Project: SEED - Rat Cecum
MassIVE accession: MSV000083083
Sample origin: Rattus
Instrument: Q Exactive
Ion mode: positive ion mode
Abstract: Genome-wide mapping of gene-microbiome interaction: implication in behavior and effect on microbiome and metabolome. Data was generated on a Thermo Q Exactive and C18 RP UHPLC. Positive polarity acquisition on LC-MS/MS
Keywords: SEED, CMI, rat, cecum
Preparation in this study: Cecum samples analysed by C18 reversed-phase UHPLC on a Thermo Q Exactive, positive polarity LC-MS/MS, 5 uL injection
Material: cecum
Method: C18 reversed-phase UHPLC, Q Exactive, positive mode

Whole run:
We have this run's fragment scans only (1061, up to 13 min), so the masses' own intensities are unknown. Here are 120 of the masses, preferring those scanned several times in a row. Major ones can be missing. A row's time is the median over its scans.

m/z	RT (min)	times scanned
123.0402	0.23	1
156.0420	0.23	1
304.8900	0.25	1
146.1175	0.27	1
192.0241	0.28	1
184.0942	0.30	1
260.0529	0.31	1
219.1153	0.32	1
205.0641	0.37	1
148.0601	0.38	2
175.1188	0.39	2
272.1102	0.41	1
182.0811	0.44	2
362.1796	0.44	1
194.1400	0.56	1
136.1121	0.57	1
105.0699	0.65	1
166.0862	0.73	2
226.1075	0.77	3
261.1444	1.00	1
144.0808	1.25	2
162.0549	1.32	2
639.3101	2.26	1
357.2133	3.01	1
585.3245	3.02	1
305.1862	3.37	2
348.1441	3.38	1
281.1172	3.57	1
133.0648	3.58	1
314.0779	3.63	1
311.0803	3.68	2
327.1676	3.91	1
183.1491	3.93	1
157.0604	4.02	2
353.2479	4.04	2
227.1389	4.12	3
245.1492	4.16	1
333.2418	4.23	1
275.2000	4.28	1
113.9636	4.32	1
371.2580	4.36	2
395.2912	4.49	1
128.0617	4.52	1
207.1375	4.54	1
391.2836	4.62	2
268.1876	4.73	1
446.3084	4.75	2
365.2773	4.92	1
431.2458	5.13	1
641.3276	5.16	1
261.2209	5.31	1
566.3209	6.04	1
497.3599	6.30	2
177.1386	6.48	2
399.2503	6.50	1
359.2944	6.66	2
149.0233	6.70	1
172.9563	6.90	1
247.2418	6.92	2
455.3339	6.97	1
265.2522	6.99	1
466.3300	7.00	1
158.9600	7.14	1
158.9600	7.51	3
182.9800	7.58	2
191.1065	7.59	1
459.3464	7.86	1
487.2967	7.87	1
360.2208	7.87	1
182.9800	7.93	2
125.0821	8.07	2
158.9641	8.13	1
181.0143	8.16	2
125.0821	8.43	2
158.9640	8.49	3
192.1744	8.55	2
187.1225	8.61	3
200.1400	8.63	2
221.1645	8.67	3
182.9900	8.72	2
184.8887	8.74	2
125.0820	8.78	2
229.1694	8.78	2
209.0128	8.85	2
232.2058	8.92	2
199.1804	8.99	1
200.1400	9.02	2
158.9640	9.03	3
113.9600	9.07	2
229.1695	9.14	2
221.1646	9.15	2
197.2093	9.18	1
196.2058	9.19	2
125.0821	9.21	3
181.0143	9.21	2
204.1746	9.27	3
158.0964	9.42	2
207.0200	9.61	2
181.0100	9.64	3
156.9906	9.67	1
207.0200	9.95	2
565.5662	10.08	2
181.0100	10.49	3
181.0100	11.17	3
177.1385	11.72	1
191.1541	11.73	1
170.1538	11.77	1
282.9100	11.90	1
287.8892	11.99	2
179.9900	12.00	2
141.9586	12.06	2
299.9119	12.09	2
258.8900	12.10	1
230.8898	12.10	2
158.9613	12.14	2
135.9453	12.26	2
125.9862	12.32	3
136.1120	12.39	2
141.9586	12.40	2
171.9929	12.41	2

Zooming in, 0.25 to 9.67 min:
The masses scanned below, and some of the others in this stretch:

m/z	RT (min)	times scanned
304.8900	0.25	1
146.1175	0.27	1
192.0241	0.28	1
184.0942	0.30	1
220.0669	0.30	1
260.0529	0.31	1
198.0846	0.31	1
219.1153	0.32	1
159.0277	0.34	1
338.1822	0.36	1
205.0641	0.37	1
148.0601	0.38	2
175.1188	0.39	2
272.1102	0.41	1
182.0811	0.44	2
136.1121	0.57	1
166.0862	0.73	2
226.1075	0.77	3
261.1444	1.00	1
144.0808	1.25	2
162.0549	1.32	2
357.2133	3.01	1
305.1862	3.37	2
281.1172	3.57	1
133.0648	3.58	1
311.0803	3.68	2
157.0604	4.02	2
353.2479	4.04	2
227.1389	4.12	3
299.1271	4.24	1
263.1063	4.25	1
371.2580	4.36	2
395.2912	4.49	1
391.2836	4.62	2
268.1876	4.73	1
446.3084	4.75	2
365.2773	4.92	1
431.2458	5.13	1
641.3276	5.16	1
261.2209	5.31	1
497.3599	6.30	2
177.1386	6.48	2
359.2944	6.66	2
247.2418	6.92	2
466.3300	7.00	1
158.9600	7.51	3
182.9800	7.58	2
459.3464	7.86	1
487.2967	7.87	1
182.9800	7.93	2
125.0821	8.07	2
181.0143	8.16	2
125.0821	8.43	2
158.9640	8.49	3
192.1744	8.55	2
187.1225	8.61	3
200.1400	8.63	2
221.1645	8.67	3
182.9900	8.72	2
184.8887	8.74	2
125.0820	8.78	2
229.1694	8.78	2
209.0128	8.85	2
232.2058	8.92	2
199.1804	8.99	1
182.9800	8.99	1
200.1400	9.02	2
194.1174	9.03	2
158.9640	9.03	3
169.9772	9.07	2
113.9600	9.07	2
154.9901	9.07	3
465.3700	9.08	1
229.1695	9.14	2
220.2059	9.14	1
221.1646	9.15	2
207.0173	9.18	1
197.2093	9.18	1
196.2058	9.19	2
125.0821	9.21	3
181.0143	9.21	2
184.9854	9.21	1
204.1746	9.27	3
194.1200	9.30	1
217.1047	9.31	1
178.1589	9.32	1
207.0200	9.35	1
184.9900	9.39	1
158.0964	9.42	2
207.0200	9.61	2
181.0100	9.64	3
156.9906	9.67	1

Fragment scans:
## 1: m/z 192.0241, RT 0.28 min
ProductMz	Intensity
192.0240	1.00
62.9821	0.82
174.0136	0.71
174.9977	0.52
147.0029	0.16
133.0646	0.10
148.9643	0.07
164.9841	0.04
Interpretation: Precursor loses NH3 to 174.9977, H2O to 174.0136, CH3NO to 147.0029, C5H7NO3 to 62.9821.

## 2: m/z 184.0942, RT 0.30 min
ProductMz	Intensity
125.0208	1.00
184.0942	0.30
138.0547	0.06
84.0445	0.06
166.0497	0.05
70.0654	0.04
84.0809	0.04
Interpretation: [M+Na]+ of C7H15NO3; best candidate, uncertain: Carnitine, C[N+](C)(C)CC(O)CC(=O)O. Confidence 0.67.
Possible structures for C7H16NO3 [M+Na]+ (probability):
  Carnitine, C[N+](C)(C)CC(O)CC(=O)O: 67%
  something else: 33%
Annotated peaks:
  184.0942: C7H15NNaO3+ (precursor)
  125.0208: C4H6NaO3+
  84.0809: C5H10N+
  84.0445: C4H6NO+
  70.0654: C4H8N+

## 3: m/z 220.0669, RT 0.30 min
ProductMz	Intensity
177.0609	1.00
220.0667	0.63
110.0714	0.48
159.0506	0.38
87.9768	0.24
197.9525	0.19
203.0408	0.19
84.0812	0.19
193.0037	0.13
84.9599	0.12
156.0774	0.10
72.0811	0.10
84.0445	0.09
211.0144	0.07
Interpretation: Precursor loses NH3 to 203.0408, HNCO to 177.0609.

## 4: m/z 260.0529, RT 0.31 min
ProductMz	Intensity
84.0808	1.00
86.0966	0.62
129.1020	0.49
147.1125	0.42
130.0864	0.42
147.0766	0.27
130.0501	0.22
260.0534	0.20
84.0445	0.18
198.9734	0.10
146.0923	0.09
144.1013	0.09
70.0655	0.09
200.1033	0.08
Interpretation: Tentative composition C11H11NNaO5+. This ion alone may not settle the call.

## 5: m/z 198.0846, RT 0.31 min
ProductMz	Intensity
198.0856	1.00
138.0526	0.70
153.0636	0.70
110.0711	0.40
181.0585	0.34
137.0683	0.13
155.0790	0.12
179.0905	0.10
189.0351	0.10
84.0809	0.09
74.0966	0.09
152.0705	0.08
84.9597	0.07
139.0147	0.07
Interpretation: Likely Citrulline, NC(=O)NCCCC(N)C(=O)O (C6H13N3O3, [M+Na]+). Confidence 0.85. Class: Carboxylic acids and derivatives.
Possible structures for C6H13N3O3 [M+Na]+ (probability):
  Citrulline, NC(=O)NCCCC(N)C(=O)O: 85%
  something else: 15%
Annotated peaks:
  198.0856: C6H13N3NaO3+ (precursor)
  181.0585: C6H10N2NaO3+
  155.0790: C5H12N2NaO2+
  153.0636: C5H10N2NaO2+
  138.0526: C5H9NNaO2+
  137.0683: C5H10N2NaO+
  110.0711: C5H8N3+
  84.0809: C5H10N+
  74.0966: C4H12N+

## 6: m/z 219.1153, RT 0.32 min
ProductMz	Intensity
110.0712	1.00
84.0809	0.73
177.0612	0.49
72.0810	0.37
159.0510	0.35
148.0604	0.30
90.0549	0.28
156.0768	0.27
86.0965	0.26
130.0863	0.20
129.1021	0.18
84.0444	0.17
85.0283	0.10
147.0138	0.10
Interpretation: Low-mass fragments fit 130.0863 C6H12NO2+, 129.1021 C6H13N2O+, 90.0549 C3H8NO2+, 86.0965 C5H12N+, 85.0283 C4H5O2+, 84.0809 C5H10N+, 84.0444 C4H6NO+, 72.0810 C4H10N+.

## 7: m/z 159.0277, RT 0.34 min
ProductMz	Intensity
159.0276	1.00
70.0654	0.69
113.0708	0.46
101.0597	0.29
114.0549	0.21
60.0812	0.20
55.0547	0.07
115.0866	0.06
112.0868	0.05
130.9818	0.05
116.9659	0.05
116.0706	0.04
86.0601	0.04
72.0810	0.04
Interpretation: Tentative composition C5H4N4NaO+. Possibly formed in the source. Much of the strong signal is not assigned to this ion.

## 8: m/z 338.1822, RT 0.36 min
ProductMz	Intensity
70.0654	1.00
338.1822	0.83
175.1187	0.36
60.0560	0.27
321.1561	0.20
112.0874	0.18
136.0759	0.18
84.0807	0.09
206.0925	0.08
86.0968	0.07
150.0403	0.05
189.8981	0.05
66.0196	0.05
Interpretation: [M+H]+ of C15H23N5O4; a weak lead is Arginyltyrosine, N=C(N)NCCCC(N)C(=O)NC(Cc1ccc(O)cc1)C(=O)O or something close to it. Confidence 0.51. Class: Carboxylic acids and derivatives.
Possible structures for C15H23N5O4 [M+H]+ (probability):
  Arginyltyrosine, N=C(N)NCCCC(N)C(=O)NC(Cc1ccc(O)cc1)C(=O)O: 25%
  Kyotorphin, N=C(N)NCCCC(NC(=O)C(N)Cc1ccc(O)cc1)C(=O)O: 10%
  something else: 65%
Annotated peaks:
  338.1822: C15H24N5O4+ (precursor)
  321.1561: C15H21N4O4+
  206.0925: C10H12N3O2+
  175.1187: C6H15N4O2+
  150.0403: C5H4N5O+
  136.0759: C8H10NO+
  112.0874: C5H10N3+
  86.0968: C5H12N+
  84.0807: C5H10N+
  70.0654: C4H8N+

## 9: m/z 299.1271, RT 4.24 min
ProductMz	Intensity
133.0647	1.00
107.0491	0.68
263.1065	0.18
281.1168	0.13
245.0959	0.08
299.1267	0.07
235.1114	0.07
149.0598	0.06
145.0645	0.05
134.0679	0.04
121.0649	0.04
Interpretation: C18H18O4, seen as [M+H]+. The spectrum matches Enterolactone, O=C1OCC(Cc2cccc(O)c2)C1Cc1cccc(O)c1 (MSI level 2). Regioisomers cannot be ruled out by MS2.
Annotated peaks:
  299.1267: C18H19O4+ (precursor)
  281.1168: C18H17O3+
  263.1065: C18H15O2+
  245.0959: C18H13O+
  235.1114: C17H15O+
  149.0598: C9H9O2+
  145.0645: C10H9O+
  133.0647: C9H9O+
  121.0649: C8H9O+
  107.0491: C7H7O+ (piece *Cc1cccc(O)c1)

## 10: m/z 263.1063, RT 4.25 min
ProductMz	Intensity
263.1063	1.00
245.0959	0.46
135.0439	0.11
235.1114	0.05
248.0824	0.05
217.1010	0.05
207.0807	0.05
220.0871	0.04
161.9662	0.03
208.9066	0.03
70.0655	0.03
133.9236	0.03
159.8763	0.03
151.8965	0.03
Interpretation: Comes out with scan 9, and the two masses fit one molecule, C18H18O4, as [M+H]+ there and [M+H-2H2O]+ here. That would make the ion C18H15O2+.
Annotated peaks:
  263.1063: C18H15O2+ (precursor)
  248.0824: C17H12O2+•
  245.0959: C18H13O+
  235.1114: C17H15O+
  217.1010: C17H13+
  207.0807: C15H11O+
  135.0439: C8H7O2+

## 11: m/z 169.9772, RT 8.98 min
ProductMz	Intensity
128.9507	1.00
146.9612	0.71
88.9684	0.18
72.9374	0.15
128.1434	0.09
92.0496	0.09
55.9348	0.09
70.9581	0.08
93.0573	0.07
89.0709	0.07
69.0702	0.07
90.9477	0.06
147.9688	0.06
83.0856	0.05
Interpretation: Likely inorganic or metal-containing ion. Confidence 0.80.

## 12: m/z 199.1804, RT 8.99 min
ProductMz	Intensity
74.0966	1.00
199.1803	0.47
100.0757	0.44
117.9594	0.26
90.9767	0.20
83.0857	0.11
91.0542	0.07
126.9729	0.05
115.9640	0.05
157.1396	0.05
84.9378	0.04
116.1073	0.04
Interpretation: Tentative composition C11H23N2O+. Confidence 0.61.
Possible structures for C11H22N2O [M+H]+ (probability):
  3-cyclohexyl-1,1-diethylurea, CCN(CC)C(=O)NC1CCCCC1: 49%
  something else: 51%
Annotated peaks:
  199.1803: C11H23N2O+ (precursor)
  116.1073: C6H14NO+
  100.0757: C5H10NO+
  91.0542: C7H7+
  83.0857: C6H11+
  74.0966: C4H12N+

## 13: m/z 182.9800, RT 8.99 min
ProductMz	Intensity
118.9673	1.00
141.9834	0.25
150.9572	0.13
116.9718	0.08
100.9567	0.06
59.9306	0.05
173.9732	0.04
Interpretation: Likely inorganic or metal-containing ion. Confidence 0.80.

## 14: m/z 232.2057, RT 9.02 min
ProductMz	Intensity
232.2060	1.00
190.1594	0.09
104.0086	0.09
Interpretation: Composition C16H26N+; not identified further. This scan alone may not settle the call. Confidence 0.97.
Annotated peaks:
  232.2060: C16H26N+ (precursor)
  190.1594: C13H20N+

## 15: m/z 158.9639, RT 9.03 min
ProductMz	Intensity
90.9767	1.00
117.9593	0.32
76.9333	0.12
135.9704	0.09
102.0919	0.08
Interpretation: Likely salt cluster ion. Confidence 0.80.

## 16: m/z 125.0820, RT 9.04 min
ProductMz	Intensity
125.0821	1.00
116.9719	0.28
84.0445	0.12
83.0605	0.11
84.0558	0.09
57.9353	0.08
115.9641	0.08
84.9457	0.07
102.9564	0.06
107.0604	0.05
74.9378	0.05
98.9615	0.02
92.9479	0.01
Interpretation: Low-mass fragments fit 84.0558 C3H6N3+, 84.0445 C4H6NO+, 83.0605 C4H7N2+.

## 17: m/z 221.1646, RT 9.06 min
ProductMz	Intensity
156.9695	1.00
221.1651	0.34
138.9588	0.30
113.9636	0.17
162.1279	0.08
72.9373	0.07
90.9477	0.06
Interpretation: Likely inorganic or metal-containing ion. Confidence 0.80.

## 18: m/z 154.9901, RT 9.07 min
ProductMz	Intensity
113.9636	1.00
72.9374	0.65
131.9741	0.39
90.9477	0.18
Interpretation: Likely inorganic or metal-containing ion. Confidence 0.80.

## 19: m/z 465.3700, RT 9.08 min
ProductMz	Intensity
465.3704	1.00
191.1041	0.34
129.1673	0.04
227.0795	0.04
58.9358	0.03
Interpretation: Tentative composition C30H50NaO2+. Confidence 0.82.
Annotated peaks:
  465.3704: C30H50NaO2+ (precursor)
  191.1041: C10H16NaO2+

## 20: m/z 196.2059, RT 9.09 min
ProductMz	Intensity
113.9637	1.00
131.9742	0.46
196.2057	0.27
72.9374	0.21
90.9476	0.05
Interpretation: Likely inorganic or metal-containing ion. Confidence 0.80.

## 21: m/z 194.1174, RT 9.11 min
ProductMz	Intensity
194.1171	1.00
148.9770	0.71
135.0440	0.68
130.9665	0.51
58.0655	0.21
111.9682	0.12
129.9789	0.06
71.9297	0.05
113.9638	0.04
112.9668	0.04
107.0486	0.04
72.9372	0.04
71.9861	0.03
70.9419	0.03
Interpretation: Tentative composition C11H16NO2+.

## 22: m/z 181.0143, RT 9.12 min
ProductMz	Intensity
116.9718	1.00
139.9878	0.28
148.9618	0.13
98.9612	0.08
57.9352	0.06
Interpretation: Likely inorganic or metal-containing ion. Confidence 0.80.

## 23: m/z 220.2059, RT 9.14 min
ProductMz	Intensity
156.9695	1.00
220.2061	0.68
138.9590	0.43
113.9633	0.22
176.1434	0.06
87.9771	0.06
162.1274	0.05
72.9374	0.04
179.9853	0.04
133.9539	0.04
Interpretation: Likely inorganic or metal-containing ion. Confidence 0.80.

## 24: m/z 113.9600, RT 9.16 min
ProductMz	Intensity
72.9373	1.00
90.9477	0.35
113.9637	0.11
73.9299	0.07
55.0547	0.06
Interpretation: Likely inorganic or metal-containing ion. Confidence 0.80.

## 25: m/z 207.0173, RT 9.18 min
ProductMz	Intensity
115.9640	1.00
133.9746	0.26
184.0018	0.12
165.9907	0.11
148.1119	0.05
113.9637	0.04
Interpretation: Likely inorganic or metal-containing ion. This scan alone may not settle the call. Confidence 0.78.

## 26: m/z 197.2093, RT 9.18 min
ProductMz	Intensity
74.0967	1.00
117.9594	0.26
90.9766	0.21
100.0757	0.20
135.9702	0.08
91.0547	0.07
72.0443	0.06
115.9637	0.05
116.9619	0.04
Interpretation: No annotation.

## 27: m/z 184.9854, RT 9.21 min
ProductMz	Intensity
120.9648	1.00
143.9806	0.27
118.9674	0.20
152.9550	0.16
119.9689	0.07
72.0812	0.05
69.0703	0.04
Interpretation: Likely inorganic or metal-containing ion. Confidence 0.80.

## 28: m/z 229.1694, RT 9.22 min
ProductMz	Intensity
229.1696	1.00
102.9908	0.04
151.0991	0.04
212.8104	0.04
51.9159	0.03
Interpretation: Tentative composition C15H21N2+. This scan alone may not settle the call.

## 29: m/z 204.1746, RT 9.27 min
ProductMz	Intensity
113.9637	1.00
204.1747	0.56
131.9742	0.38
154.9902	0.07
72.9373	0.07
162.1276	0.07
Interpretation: Tentative composition C14H22N+. This scan alone may not settle the call. Much of the strong signal is not assigned to this ion.

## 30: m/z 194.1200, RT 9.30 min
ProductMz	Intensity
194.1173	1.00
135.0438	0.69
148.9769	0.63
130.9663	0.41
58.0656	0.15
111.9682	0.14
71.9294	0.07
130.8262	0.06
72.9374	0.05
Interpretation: Likely formula C11H15NO2 ([M+H]+, ion C11H16NO2+).

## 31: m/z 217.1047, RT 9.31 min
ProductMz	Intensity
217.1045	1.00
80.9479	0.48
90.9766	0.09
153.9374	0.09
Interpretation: Likely inorganic or metal-containing ion. Confidence 0.80.

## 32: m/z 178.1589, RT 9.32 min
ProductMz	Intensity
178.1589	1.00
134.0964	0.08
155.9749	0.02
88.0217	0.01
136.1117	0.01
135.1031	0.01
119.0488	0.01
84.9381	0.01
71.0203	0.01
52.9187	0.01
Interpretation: Likely formula C12H19N ([M+H]+, ion C12H20N+). Confidence 0.72.
Annotated peaks:
  178.1589: C12H20N+ (precursor)
  136.1117: C9H14N+
  134.0964: C9H12N+

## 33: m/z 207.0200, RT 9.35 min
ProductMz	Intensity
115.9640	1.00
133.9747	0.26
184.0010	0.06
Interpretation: Likely inorganic or metal-containing ion. This scan alone may not settle the call. Confidence 0.78.

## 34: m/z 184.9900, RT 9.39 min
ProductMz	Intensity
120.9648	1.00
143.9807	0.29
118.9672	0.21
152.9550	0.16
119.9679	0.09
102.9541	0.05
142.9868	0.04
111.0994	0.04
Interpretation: Likely inorganic or metal-containing ion. Confidence 0.80.

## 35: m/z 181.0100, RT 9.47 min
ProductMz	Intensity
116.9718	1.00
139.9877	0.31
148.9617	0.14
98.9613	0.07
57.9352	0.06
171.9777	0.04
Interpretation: Likely inorganic or metal-containing ion. Confidence 0.80.

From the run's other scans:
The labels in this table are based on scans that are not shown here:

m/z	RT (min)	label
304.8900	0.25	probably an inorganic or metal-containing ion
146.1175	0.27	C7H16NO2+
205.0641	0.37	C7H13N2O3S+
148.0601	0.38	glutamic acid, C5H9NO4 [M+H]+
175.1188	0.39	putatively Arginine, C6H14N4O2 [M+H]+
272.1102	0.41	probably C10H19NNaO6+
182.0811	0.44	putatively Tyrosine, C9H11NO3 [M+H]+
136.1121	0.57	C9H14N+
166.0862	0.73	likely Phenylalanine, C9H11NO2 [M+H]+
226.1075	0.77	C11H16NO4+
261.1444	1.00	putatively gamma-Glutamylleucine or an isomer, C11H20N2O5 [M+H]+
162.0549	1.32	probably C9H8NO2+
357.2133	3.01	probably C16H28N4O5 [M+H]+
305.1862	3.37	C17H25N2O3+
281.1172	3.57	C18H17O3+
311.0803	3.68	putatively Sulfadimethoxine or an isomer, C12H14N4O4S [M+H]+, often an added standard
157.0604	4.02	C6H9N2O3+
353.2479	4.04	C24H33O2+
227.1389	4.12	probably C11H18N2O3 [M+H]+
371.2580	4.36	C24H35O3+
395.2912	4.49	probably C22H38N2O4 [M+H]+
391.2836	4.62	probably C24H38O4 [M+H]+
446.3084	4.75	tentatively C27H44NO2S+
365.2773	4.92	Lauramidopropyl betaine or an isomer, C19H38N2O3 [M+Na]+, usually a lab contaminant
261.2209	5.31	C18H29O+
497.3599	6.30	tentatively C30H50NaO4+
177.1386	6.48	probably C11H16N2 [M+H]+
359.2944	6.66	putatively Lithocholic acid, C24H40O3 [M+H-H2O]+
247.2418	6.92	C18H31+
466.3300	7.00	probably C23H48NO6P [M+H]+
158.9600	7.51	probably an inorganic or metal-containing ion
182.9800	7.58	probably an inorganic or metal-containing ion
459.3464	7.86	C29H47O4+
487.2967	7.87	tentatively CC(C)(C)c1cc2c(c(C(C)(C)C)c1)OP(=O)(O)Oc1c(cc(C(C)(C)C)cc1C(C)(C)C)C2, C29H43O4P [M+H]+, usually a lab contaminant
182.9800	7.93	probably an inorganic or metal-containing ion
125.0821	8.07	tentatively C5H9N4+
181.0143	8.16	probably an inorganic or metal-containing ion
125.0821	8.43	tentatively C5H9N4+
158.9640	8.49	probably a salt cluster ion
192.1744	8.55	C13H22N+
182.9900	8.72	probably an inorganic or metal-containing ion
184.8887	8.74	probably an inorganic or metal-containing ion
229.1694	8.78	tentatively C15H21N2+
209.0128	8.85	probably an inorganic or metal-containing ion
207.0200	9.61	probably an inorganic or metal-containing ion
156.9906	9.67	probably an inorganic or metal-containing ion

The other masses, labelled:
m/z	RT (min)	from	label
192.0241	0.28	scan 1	unknown
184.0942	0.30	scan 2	tentatively Carnitine, C7H15NO3 [M+Na]+
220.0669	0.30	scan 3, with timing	probably [M+2Na-H]+ of the molecule that gives 198.0846 (likely Citrulline)
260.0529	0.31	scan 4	tentatively C11H11NNaO5+
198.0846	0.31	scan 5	likely Citrulline, C6H13N3O3 [M+Na]+
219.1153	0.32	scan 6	unknown
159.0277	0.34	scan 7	tentatively C5H4N4NaO+ (the spectrum may be mixed)
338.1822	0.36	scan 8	tentatively Arginyltyrosine or an isomer, C15H23N5O4 [M+H]+
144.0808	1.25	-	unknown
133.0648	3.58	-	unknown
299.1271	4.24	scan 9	putatively Enterolactone, C18H18O4 [M+H]+
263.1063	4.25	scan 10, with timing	probably [M+H-2H2O]+ of the molecule that gives 299.1271 (putatively Enterolactone)
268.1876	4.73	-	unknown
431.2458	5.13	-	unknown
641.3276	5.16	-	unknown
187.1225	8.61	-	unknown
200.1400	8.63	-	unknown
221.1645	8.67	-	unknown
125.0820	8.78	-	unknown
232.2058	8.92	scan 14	probably C16H26N+
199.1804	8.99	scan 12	tentatively C11H23N2O+
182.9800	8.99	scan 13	probably an inorganic or metal-containing ion
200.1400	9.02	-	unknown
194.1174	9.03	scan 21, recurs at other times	tentatively C11H16NO2+ (perhaps background, or a peak's tail)
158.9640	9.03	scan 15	probably a salt cluster ion
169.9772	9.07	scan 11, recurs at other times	probably an inorganic or metal-containing ion (perhaps background, or a peak's tail)
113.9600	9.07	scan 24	probably an inorganic or metal-containing ion
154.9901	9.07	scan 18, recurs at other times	probably an inorganic or metal-containing ion (perhaps background, or a peak's tail)
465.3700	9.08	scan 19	tentatively C30H50NaO2+
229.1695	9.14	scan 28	tentatively C15H21N2+
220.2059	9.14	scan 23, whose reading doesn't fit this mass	unknown
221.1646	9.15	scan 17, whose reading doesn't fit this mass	unknown
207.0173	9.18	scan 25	probably an inorganic or metal-containing ion
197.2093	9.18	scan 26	unknown
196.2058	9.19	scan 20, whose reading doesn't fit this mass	unknown
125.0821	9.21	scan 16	unknown
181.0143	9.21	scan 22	probably an inorganic or metal-containing ion
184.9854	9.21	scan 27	probably an inorganic or metal-containing ion
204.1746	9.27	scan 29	tentatively C14H22N+ (the spectrum may be mixed)
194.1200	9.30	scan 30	probably C11H15NO2 [M+H]+
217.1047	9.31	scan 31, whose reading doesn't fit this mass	unknown
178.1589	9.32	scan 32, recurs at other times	probably C12H19N [M+H]+ (perhaps background, or a peak's tail)
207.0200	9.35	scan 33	probably an inorganic or metal-containing ion
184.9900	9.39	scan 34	probably an inorganic or metal-containing ion
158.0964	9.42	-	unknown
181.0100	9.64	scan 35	probably an inorganic or metal-containing ion

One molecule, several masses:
- At 0.31 min, 2 masses probably come from one molecule, likely Citrulline (C6H13N3O3): 198.0846 [M+Na]+ and 220.0669 [M+2Na-H]+.
- At 4.24 min, 2 masses probably come from one molecule, putatively Enterolactone (C18H18O4): 299.1271 [M+H]+ and 263.1063 [M+H-2H2O]+.